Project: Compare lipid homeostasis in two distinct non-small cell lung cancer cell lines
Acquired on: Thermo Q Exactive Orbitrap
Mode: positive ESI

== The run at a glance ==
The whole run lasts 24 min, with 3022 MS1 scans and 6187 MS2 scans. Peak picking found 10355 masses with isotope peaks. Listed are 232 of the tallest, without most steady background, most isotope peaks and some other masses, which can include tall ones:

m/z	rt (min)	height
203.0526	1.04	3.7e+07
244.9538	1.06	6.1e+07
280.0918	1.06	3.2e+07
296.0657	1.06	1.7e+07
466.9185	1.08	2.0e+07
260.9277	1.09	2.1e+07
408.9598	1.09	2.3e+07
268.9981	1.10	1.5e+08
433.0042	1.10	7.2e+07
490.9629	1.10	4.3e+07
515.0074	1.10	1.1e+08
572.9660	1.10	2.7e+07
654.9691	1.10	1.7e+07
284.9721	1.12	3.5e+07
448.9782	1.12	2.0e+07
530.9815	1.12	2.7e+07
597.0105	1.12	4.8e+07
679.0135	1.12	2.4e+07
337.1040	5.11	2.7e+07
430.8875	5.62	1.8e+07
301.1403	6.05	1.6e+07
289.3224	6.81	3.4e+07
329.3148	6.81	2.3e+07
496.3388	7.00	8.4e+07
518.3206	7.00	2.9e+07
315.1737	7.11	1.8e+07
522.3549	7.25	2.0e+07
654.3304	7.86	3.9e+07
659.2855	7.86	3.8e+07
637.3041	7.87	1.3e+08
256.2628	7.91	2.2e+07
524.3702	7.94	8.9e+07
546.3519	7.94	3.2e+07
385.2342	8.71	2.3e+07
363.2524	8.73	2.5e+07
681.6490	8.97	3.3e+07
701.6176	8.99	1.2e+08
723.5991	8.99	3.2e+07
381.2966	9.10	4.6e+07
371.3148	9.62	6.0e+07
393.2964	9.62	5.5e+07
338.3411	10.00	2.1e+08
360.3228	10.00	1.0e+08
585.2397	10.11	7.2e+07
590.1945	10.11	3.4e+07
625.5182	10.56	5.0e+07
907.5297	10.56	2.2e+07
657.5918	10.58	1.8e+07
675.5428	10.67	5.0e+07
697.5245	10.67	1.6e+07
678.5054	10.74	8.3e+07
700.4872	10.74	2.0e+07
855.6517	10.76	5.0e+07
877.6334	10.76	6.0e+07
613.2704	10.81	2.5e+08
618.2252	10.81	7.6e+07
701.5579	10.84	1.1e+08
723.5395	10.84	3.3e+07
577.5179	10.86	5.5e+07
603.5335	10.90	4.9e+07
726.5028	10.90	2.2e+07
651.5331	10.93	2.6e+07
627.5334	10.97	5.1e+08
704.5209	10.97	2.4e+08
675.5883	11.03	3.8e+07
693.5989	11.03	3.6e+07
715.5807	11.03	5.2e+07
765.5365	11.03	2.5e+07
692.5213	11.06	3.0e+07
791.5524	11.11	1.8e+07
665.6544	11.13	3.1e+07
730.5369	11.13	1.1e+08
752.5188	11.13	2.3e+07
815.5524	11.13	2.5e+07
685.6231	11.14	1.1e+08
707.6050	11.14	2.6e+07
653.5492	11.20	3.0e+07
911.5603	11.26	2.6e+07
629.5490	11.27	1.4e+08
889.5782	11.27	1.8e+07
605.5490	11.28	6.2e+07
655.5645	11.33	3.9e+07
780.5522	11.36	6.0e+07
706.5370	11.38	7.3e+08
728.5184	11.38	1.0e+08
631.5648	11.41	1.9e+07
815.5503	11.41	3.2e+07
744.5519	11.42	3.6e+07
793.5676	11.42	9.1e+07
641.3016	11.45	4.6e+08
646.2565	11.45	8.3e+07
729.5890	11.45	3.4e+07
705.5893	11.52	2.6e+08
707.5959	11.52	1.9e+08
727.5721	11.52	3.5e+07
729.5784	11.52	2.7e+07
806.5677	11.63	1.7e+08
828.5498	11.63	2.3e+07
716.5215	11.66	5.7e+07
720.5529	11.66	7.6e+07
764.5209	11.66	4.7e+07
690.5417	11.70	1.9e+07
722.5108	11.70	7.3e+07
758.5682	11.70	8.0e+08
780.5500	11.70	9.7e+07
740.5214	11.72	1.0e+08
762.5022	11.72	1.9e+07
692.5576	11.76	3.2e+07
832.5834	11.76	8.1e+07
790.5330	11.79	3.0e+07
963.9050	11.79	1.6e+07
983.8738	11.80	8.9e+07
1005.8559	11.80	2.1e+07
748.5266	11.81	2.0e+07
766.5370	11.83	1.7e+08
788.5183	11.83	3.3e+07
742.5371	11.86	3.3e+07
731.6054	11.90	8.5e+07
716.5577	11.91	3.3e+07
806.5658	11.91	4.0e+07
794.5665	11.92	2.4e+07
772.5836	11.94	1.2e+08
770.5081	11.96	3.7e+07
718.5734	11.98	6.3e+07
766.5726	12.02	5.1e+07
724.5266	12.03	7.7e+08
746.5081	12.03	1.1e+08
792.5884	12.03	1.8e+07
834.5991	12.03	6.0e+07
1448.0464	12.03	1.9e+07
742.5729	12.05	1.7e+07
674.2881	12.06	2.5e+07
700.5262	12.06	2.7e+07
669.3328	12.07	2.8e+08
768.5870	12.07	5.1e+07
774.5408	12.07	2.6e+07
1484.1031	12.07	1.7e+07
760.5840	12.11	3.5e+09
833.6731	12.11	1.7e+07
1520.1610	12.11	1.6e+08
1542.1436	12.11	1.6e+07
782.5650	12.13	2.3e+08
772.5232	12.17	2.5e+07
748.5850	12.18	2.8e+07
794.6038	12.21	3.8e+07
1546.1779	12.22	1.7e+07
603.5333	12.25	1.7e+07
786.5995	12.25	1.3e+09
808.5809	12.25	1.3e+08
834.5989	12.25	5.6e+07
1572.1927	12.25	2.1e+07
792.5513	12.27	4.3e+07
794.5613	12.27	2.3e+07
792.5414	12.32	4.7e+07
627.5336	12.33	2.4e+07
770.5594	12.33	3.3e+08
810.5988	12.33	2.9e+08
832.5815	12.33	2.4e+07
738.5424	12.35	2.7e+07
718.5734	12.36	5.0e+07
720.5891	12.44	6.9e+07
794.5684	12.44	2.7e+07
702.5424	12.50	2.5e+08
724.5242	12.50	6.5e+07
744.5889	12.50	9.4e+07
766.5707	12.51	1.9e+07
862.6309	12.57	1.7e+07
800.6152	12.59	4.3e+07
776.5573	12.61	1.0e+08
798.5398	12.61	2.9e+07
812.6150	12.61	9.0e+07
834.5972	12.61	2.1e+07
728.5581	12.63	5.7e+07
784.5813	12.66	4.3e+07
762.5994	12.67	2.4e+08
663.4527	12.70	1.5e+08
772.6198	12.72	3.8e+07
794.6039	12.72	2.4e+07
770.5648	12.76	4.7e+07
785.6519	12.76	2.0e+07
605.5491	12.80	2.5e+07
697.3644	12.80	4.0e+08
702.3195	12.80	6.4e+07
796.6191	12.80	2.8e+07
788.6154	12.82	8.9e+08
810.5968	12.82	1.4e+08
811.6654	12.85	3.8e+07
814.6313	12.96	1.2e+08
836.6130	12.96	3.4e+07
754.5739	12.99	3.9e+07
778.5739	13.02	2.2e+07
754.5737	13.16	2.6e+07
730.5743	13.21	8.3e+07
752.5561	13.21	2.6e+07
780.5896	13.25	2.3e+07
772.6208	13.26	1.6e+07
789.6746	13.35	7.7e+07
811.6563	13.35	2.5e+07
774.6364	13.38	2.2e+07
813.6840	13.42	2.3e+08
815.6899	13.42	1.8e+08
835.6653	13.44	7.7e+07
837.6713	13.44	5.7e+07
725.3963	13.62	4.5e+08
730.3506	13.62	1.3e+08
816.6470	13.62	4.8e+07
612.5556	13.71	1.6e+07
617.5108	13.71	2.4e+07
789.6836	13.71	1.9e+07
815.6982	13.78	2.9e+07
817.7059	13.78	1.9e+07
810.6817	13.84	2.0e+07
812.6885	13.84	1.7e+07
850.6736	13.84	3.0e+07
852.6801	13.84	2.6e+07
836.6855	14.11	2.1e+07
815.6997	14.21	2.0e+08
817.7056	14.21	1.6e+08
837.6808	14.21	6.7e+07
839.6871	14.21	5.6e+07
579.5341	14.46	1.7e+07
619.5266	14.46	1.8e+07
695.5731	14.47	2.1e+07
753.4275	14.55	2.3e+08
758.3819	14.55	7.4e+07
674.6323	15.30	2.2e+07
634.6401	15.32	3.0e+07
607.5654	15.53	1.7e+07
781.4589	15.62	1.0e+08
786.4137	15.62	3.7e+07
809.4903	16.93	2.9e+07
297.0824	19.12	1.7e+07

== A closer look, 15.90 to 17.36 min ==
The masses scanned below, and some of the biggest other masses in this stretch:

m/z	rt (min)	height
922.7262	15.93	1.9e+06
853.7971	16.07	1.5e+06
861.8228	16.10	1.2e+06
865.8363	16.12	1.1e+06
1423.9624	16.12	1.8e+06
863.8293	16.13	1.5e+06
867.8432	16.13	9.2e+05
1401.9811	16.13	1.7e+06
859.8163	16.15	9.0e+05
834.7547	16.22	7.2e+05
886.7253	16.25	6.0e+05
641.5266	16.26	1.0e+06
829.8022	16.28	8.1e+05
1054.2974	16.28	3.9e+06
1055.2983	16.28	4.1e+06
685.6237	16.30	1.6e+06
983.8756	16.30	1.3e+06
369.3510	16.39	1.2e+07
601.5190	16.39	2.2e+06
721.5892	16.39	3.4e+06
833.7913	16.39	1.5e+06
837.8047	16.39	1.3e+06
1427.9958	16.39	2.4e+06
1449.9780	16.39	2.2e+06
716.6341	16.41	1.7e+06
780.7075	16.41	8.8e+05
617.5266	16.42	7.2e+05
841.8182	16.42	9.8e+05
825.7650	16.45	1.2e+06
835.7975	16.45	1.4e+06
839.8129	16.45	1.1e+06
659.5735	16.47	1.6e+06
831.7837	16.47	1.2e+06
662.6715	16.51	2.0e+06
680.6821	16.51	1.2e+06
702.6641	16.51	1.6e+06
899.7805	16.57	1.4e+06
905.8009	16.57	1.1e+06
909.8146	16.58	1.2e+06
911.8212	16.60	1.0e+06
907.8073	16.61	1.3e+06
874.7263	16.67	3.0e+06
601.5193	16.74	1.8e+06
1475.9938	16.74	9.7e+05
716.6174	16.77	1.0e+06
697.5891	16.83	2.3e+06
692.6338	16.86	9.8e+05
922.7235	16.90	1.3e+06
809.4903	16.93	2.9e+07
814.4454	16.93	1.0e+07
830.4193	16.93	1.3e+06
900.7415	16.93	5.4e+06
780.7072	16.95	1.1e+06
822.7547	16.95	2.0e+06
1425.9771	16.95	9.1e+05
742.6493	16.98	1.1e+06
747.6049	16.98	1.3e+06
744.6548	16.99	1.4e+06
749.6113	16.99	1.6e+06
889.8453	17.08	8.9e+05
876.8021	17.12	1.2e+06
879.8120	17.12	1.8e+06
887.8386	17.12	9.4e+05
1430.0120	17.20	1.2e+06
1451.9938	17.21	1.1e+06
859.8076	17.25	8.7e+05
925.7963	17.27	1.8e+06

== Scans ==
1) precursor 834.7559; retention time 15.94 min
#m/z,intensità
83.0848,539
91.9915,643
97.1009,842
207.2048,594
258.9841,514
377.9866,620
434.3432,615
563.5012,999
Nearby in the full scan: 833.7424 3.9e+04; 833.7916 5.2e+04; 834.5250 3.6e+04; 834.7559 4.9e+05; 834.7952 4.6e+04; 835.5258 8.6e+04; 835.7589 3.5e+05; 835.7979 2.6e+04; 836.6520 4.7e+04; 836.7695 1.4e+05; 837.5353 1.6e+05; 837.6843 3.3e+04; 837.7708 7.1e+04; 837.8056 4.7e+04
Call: Tentative composition C52H100NO6+. This scan alone may not settle the call.

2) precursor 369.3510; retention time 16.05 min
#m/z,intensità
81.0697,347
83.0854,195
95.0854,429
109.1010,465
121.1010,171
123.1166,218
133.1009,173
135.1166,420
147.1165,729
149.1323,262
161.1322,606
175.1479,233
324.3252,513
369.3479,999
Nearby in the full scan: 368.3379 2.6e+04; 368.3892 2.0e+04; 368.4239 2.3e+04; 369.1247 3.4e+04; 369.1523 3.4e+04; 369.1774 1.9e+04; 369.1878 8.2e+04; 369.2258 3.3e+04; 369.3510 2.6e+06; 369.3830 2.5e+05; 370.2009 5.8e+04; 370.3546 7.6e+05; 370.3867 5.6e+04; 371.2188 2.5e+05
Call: Low-mass fragments fit 161.1322 C12H17+, 149.1323 C11H17+, 147.1165 C11H15+, 135.1166 C10H15+, 133.1009 C10H13+, 123.1166 C9H15+, 121.1010 C9H13+, 109.1010 C8H13+, 95.0854 C7H11+, 83.0854 C6H11+, 81.0697 C6H9+. Formula: undetermined. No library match.

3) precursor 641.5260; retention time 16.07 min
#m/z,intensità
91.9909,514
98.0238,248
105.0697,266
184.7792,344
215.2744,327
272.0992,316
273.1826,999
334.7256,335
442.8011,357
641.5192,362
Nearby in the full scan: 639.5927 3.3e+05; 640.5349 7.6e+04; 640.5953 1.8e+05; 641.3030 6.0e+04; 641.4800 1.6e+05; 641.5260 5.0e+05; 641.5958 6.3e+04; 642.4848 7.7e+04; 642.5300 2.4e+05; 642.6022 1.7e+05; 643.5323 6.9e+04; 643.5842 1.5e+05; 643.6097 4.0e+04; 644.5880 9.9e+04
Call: Low-mass fragments fit 105.0697 C8H9+, 98.0238 C4H4NO2+. Formula: undetermined. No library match.

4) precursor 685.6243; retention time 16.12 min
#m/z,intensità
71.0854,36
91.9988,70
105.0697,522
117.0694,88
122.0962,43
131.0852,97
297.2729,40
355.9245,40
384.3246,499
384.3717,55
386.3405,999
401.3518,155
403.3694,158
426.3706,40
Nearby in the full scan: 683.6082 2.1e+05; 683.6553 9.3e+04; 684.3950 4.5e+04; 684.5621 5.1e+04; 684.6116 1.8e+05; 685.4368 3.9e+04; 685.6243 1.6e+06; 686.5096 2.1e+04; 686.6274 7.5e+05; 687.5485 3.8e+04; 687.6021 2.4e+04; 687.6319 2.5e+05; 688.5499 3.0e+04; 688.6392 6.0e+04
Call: Tentative composition C44H81N2O3+.
Ranked candidates for C44H80N2O3 [M+H]+:
  CCCCCCCCCCCCCCCCCC(=O)NCc1cccc(CNC(=O)CCCCCCCCCCC(O)CCCCCC)c1, p=0.15
  CCCCCCCCCCCCCCCCCC(=O)NCc1ccc(CNC(=O)CCCCCCCCCCC(O)CCCCCC)cc1 (in silico), p=0.04
  other, p=0.81
Annotated peaks:
  105.0697 C8H9+
  117.0694 C9H9+
  122.0962 C8H12N+
  131.0852 C10H11+
  384.3246 C26H42NO+
  386.3405 C26H44NO+
  401.3518 C26H45N2O+

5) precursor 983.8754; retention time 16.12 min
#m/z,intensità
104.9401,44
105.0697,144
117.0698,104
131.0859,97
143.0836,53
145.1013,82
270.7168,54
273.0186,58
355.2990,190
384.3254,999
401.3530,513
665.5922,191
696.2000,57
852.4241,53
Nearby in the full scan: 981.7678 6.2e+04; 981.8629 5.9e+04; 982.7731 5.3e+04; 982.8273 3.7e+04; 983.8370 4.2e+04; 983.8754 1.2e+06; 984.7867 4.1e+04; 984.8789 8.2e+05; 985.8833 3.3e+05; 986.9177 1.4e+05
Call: Low-mass fragments fit 145.1013 C11H13+, 117.0698 C9H9+, 105.0697 C8H9+. Formula: undetermined. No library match.

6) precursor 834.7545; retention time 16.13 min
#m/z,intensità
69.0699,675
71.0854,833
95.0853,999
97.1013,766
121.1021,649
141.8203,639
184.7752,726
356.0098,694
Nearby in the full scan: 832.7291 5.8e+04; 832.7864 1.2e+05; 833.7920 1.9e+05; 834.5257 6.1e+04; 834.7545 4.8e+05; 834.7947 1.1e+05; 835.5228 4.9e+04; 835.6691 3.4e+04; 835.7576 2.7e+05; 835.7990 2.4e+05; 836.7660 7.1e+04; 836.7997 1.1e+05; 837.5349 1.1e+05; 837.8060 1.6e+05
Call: Tentative composition C52H100NO6+.
Annotated peaks:
  69.0699 C5H9+
  71.0854 C5H11+
  95.0853 C7H11+
  97.1013 C7H13+

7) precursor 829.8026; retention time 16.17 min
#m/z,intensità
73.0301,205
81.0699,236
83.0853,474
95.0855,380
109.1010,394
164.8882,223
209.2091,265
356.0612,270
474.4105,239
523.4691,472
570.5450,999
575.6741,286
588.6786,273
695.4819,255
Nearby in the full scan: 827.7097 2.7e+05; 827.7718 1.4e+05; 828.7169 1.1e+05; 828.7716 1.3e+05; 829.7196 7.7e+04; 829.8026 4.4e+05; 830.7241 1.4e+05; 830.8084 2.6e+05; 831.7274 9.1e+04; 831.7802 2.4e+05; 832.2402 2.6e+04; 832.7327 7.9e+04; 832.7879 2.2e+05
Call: Low-mass fragments fit 109.1010 C8H13+, 95.0855 C7H11+, 83.0853 C6H11+, 81.0699 C6H9+. Formula: undetermined. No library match.

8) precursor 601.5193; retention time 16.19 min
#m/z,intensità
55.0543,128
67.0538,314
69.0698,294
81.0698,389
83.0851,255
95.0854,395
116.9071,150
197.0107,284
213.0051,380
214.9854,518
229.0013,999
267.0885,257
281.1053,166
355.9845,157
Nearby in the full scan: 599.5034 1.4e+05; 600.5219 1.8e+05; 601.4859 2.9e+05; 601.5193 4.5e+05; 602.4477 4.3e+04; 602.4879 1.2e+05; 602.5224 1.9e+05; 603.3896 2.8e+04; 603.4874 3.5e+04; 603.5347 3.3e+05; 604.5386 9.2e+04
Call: The ion is C39H69O4+. This scan alone may not settle the call. Much of the strong signal is not assigned to this ion.

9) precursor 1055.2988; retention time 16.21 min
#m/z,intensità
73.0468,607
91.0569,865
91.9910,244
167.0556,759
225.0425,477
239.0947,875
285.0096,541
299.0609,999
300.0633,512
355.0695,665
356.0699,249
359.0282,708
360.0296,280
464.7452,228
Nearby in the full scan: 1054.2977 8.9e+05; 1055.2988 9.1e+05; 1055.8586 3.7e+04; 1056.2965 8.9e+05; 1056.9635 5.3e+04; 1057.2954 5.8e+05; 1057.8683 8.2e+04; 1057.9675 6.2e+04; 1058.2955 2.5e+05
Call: Reads as siloxane background ion.

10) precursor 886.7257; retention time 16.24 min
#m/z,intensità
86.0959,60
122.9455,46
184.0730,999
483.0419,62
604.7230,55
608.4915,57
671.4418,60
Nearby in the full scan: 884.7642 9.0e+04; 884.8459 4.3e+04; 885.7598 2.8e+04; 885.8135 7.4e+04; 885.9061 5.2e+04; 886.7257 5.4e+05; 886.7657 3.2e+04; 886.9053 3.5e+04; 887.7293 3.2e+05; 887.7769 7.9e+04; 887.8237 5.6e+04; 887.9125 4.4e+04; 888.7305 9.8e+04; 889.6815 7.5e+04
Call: Lipid: PC 43:1 (C51H100NO8P, [M+H]+).
Annotated peaks:
  86.0959 C5H12N+
  184.0730 C5H15NO4P+

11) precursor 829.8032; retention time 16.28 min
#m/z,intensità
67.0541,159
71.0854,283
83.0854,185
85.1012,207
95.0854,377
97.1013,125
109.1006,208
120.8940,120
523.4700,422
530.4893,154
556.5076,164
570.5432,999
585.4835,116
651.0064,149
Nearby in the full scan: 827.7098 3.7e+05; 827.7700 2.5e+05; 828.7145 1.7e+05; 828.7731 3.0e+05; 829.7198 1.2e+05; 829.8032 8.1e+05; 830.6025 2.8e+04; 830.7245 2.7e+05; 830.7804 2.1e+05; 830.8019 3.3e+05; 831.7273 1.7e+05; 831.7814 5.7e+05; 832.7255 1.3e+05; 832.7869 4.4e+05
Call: Low-mass fragments fit 109.1006 C8H13+, 97.1013 C7H13+, 95.0854 C7H11+, 85.1012 C6H13+, 83.0854 C6H11+, 71.0854 C5H11+, 67.0541 C5H7+. Formula: undetermined. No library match.

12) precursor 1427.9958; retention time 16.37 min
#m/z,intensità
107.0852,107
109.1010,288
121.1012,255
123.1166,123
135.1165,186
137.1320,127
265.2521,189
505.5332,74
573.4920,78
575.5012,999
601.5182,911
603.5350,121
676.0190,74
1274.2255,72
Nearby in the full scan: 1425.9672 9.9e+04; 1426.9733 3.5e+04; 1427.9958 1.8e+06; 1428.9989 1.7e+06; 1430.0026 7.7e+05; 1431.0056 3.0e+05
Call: The ion is C79H145O17P2+. Much of the strong signal is not assigned to this ion.

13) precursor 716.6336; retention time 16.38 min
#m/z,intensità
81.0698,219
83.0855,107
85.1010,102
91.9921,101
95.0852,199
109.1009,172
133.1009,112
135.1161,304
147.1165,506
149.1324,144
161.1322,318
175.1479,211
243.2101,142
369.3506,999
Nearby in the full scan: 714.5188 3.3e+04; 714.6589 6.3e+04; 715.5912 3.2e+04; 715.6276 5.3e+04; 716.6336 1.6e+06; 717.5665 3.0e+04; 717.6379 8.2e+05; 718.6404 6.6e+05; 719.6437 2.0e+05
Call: [M+NH4]+ of CE 22:5, C49H78O2 (rule-based lipid annotation). Double-bond position and branching are not determined.
Annotated peaks:
  81.0698 C6H9+
  83.0855 C6H11+
  85.1010 C6H13+
  95.0852 C7H11+
  109.1009 C8H13+
  133.1009 C10H13+
  135.1161 C10H15+
  147.1165 C11H15+
  149.1324 C11H17+
  161.1322 C12H17+
  175.1479 C13H19+
  243.2101 C18H27+
  369.3506 C27H45+

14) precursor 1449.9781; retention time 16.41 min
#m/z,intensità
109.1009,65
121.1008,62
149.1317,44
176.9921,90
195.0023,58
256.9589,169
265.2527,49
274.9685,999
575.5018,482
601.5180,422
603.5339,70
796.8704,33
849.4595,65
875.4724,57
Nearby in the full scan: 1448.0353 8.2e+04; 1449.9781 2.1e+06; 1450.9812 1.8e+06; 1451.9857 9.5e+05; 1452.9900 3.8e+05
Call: Tentative composition C79H144NaO17P2+.
Annotated peaks:
  109.1009 C8H13+
  121.1008 C9H13+
  149.1317 C11H17+
  176.9921 C3H7NaO5P+
  195.0023 C3H9NaO6P+
  256.9589 C3H8NaO8P2+
  265.2527 C18H33O+
  274.9685 C3H10NaO9P2+

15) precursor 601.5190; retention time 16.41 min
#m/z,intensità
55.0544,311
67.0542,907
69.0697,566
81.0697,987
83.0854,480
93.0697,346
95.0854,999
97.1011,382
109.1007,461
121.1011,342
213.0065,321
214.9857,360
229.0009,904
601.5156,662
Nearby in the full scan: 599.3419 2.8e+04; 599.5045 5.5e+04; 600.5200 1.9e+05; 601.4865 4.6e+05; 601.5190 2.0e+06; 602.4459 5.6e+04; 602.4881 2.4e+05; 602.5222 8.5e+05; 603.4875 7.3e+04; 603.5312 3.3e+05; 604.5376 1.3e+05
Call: Ion C39H69O4+, likely [M+H-H2O]+ of C39H70O5; structure open. Likely class: Glycerolipids.
Annotated peaks:
  55.0544 C4H7+
  67.0542 C5H7+
  69.0697 C5H9+
  81.0697 C6H9+
  83.0854 C6H11+
  93.0697 C7H9+
  95.0854 C7H11+
  97.1011 C7H13+
  109.1007 C8H13+
  121.1011 C9H13+
  601.5156 C39H69O4+ precursor

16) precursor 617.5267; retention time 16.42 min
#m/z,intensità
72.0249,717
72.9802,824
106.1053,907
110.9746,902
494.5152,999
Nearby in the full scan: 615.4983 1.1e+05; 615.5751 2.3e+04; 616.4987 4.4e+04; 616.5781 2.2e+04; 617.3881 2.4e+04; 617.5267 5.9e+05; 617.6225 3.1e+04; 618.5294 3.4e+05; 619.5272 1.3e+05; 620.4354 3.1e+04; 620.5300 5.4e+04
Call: Reads as inorganic or metal-containing ion.

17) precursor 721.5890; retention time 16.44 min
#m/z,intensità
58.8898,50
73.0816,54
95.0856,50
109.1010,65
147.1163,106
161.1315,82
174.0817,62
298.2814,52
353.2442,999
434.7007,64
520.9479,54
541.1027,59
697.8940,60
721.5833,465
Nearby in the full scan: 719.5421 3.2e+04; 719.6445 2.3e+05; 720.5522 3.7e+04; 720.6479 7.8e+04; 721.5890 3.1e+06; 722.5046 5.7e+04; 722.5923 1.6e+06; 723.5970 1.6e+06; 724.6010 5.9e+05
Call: Elutes with scan 13, and together they fit one molecule, C49H78O2, as [M+NH4]+ there and [M+Na]+ here. Tentatively the lipid CE 22:5 (C49H78O2, [M+Na]+). This ion alone may not settle the call.
Annotated peaks:
  95.0856 C7H11+
  109.1010 C8H13+
  147.1163 C11H15+
  161.1315 C12H17+
  353.2442 C22H34NaO2+
  721.5833 C49H78NaO2+ precursor

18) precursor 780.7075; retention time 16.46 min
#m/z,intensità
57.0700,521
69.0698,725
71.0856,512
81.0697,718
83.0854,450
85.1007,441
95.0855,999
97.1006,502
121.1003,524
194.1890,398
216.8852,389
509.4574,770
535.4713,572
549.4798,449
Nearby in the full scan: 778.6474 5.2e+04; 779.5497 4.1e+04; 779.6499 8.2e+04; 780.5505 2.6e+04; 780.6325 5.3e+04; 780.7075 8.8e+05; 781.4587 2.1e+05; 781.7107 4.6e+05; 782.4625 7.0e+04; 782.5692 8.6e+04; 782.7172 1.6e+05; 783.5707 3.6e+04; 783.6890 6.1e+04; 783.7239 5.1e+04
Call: The ion is C48H94NO6+. Likely class: Glycerolipids.
Annotated peaks:
  57.0700 C4H9+
  69.0698 C5H9+
  71.0856 C5H11+
  81.0697 C6H9+
  83.0854 C6H11+
  85.1007 C6H13+
  95.0855 C7H11+
  97.1006 C7H13+
  121.1003 C9H13+
  194.1890 C13H24N+
  535.4713 C34H63O4+

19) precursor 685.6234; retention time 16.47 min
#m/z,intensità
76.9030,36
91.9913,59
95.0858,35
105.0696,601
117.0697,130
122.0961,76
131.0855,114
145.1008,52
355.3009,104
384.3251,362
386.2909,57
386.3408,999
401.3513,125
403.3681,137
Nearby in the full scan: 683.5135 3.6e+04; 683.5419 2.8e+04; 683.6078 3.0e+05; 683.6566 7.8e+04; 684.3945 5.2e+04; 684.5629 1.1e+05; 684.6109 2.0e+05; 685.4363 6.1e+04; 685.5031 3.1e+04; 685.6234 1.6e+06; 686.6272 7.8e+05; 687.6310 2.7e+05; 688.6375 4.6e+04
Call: Tentative composition C44H81N2O3+.
Ranked candidates for C44H80N2O3 [M+H]+:
  CCCCCCCCCCCCCCCCCC(=O)NCc1cccc(CNC(=O)CCCCCCCCCCC(O)CCCCCC)c1, p=0.15
  CCCCCCCCCCCCCCCCCC(=O)NCc1ccc(CNC(=O)CCCCCCCCCCC(O)CCCCCC)cc1 (in silico), p=0.04
  other, p=0.81
Annotated peaks:
  105.0696 C8H9+
  117.0697 C9H9+
  122.0961 C8H12N+
  131.0855 C10H11+
  145.1008 C11H13+
  384.3251 C26H42NO+
  386.3408 C26H44NO+
  401.3513 C26H45N2O+
  403.3681 C26H47N2O+

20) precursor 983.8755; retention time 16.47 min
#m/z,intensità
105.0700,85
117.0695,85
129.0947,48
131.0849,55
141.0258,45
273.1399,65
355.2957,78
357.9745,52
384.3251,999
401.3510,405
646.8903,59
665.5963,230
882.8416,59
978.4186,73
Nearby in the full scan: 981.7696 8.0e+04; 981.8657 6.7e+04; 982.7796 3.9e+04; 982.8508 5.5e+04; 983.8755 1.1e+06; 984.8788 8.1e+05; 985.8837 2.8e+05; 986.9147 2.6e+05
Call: Low-mass fragments fit 131.0849 C10H11+, 117.0695 C9H9+, 105.0700 C8H9+. Formula: undetermined. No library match.

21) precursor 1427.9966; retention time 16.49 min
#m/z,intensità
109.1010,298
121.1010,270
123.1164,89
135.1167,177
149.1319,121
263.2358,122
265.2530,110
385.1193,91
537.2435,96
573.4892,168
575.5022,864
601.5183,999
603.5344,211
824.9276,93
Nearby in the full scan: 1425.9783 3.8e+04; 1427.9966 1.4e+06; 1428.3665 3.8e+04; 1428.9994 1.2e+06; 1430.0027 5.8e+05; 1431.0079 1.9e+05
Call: The ion is C79H145O17P2+. Much of the strong signal is not assigned to this ion.

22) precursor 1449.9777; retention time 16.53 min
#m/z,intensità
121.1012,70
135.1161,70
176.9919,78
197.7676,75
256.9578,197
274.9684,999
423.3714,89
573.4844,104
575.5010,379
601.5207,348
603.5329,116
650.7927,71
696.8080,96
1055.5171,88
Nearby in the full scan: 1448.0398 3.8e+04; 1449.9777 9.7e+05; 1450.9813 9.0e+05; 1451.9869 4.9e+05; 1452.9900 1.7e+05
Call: Tentatively the lipid CL 70:5 (C79H144O17P2, [M+Na]+). This ion alone may not settle the call.
Annotated peaks:
  121.1012 C9H13+
  135.1161 C10H15+
  176.9919 C3H7NaO5P+
  256.9578 C3H8NaO8P2+
  274.9684 C3H10NaO9P2+
  1055.5171 C51H86NaO17P2+

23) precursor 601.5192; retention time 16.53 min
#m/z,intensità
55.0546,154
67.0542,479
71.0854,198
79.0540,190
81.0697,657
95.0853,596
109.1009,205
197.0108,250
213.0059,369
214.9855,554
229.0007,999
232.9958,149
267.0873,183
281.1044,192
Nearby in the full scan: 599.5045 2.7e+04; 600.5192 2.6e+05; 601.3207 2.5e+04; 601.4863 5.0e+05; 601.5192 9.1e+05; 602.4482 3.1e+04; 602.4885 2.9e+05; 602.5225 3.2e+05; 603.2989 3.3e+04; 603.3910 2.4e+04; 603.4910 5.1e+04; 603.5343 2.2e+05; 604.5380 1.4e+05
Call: The ion is C39H69O4+. This scan alone may not settle the call.

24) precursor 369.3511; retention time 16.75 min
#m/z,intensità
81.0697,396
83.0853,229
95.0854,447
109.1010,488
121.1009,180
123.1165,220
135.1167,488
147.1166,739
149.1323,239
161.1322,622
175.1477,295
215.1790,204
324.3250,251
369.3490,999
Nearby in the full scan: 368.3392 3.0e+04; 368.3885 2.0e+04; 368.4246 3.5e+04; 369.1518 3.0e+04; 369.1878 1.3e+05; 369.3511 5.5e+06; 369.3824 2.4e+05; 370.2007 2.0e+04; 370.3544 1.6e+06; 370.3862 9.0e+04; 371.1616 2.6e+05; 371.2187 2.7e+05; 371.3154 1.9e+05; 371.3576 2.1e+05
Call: The ion is C27H45+. Likely class: Steroids and steroid derivatives.
Annotated peaks:
  81.0697 C6H9+
  83.0853 C6H11+
  95.0854 C7H11+
  109.1010 C8H13+
  121.1009 C9H13+
  123.1165 C9H15+
  135.1167 C10H15+
  147.1166 C11H15+
  149.1323 C11H17+
  161.1322 C12H17+
  175.1477 C13H19+ loss of C14H26
  215.1790 C16H23+ loss of C11H22
  369.3490 C27H45+ precursor

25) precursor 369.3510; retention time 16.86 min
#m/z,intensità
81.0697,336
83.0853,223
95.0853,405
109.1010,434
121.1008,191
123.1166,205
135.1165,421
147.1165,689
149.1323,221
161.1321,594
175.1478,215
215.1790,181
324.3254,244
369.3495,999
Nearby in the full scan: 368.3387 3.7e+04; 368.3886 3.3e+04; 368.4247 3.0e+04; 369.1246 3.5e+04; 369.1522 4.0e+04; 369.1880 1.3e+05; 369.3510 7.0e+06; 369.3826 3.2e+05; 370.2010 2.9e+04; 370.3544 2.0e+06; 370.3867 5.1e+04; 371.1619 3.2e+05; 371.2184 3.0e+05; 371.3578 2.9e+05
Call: The ion is C27H45+. Likely class: Steroids and steroid derivatives. May be an in-source fragment.
Annotated peaks:
  81.0697 C6H9+
  83.0853 C6H11+
  95.0853 C7H11+
  109.1010 C8H13+
  121.1008 C9H13+
  123.1166 C9H15+
  135.1165 C10H15+
  147.1165 C11H15+
  149.1323 C11H17+
  161.1321 C12H17+
  175.1478 C13H19+ loss of C14H26
  215.1790 C16H23+ loss of C11H22
  369.3495 C27H45+ precursor

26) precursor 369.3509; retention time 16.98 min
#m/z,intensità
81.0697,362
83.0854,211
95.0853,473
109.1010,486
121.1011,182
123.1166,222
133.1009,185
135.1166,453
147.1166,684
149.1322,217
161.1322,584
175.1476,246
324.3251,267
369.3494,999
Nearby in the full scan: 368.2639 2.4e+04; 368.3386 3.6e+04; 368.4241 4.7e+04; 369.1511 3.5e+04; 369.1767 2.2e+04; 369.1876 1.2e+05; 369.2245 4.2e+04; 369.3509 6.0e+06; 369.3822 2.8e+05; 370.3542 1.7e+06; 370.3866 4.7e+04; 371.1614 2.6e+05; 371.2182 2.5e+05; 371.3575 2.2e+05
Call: The ion is C27H45+. Likely class: Steroids and steroid derivatives. May be an in-source fragment.
Annotated peaks:
  81.0697 C6H9+
  83.0854 C6H11+
  95.0853 C7H11+
  109.1010 C8H13+
  121.1011 C9H13+
  123.1166 C9H15+
  133.1009 C10H13+
  135.1166 C10H15+
  147.1166 C11H15+
  149.1322 C11H17+
  161.1322 C12H17+
  175.1476 C13H19+ loss of C14H26
  369.3494 C27H45+ precursor

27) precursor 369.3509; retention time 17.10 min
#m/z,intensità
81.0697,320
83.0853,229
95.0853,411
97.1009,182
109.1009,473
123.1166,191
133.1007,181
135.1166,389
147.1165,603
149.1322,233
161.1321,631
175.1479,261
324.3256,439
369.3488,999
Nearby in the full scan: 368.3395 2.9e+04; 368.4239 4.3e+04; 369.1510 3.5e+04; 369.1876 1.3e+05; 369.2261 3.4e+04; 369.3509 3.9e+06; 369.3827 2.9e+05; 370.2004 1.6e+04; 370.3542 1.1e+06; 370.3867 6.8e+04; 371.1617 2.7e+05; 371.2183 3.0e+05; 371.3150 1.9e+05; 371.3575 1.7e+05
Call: The ion is C27H45+. Likely class: Steroids and steroid derivatives.
Annotated peaks:
  81.0697 C6H9+
  83.0853 C6H11+
  95.0853 C7H11+
  97.1009 C7H13+
  109.1009 C8H13+
  123.1166 C9H15+
  133.1007 C10H13+
  135.1166 C10H15+
  147.1165 C11H15+
  149.1322 C11H17+
  161.1321 C12H17+
  175.1479 C13H19+ loss of C14H26
  369.3488 C27H45+ precursor

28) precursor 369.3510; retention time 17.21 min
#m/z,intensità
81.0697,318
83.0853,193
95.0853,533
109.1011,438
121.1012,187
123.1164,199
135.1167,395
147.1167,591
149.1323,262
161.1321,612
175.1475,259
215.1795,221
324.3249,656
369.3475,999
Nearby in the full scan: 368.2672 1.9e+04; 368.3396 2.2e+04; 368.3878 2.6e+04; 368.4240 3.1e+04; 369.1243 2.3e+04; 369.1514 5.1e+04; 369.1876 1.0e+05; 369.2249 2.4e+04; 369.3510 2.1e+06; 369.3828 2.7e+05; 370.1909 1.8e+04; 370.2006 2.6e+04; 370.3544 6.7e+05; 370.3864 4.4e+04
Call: Low-mass fragments fit 161.1321 C12H17+, 149.1323 C11H17+, 147.1167 C11H15+, 135.1167 C10H15+, 123.1164 C9H15+, 121.1012 C9H13+, 109.1011 C8H13+, 95.0853 C7H11+, 83.0853 C6H11+, 81.0697 C6H9+. Formula: undetermined. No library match.

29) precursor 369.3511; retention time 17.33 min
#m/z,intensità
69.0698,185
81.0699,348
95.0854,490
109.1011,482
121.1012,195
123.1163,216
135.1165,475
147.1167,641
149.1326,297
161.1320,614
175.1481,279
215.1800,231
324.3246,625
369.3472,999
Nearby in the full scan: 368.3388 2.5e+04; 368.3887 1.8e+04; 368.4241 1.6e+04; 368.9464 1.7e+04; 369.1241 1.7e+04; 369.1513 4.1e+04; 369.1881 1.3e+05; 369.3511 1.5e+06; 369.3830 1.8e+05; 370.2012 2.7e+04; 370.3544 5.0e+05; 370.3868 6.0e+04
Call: Low-mass fragments fit 161.1320 C12H17+, 149.1326 C11H17+, 147.1167 C11H15+, 135.1165 C10H15+, 123.1163 C9H15+, 121.1012 C9H13+, 109.1011 C8H13+, 95.0854 C7H11+, 81.0699 C6H9+, 69.0698 C5H9+. Formula: undetermined. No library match.

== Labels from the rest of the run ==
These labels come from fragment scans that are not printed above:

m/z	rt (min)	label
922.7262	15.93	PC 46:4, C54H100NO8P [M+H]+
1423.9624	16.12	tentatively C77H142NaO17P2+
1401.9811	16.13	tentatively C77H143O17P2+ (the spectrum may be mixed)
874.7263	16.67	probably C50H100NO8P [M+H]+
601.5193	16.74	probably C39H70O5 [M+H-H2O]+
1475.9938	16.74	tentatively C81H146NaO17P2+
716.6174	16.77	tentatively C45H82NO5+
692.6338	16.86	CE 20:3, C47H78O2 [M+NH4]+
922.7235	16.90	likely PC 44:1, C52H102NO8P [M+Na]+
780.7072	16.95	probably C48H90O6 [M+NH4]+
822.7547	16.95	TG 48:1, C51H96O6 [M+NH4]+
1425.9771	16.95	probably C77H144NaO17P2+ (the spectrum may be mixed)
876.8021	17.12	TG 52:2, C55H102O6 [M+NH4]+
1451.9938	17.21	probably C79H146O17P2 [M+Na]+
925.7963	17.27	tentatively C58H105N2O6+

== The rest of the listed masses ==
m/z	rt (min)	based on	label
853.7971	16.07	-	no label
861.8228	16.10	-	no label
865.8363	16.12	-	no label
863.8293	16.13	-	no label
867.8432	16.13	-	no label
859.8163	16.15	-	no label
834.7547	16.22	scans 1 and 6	tentatively C52H100NO6+
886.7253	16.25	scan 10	PC 43:1, C51H100NO8P [M+H]+
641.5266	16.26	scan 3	no label
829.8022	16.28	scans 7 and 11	no label
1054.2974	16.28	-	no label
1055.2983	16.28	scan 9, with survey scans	probably an isotope peak of 1054.2974
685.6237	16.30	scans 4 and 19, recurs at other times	tentatively C44H81N2O3+ (perhaps background, or a peak's tail)
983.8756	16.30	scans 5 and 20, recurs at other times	no label (perhaps background, or a peak's tail)
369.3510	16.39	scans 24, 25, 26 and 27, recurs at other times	C27H45+ (perhaps background, or a peak's tail)
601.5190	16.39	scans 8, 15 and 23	probably C39H70O5 [M+H-H2O]+
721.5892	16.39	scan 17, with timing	probably [M+Na]+ of the molecule that gives 716.6341 (CE 22:5)
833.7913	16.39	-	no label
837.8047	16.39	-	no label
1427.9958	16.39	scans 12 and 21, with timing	probably [M+H]+ of the molecule that gives 1449.9780 (tentatively CL 70:5)
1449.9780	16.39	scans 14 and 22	tentatively CL 70:5, C79H144O17P2 [M+Na]+
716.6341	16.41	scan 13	CE 22:5, C49H78O2 [M+NH4]+
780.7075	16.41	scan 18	C48H94NO6+
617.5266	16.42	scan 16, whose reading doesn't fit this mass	no label
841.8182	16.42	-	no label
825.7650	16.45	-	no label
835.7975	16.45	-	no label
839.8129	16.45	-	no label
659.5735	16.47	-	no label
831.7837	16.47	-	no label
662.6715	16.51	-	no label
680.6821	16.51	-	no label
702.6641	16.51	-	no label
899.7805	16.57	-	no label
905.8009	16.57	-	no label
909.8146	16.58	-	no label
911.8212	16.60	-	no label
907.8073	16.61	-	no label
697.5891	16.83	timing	probably [M+Na]+ of the molecule that gives 692.6338 (CE 20:3)
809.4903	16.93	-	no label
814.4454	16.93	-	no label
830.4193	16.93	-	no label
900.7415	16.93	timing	probably [M+H]+ of the molecule that gives 922.7235 (likely PC 44:1)
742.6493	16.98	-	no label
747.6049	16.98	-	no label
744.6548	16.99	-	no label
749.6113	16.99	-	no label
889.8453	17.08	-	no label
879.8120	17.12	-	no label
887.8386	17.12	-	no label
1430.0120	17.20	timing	probably [M+H]+ of the molecule that gives 1451.9938 (C79H146O17P2)
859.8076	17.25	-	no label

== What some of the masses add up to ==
- At 16.39 min, 2 masses probably come from one molecule, tentatively CL 70:5 (C79H144O17P2): 1449.9780 [M+Na]+ and 1427.9958 [M+H]+.
- At 16.41 min, 2 masses probably come from one molecule, CE 22:5 (C49H78O2): 716.6341 [M+NH4]+ and 721.5892 [M+Na]+.
- At 16.86 min, 2 masses probably come from one molecule, CE 20:3 (C47H78O2): 692.6338 [M+NH4]+ and 697.5891 [M+Na]+.
- At 16.90 min, 2 masses probably come from one molecule, likely PC 44:1 (C52H102NO8P): 922.7235 [M+Na]+ and 900.7415 [M+H]+.
- At 17.21 min, 2 masses probably come from one molecule, C79H146O17P2: 1451.9938 [M+Na]+ and 1430.0120 [M+H]+.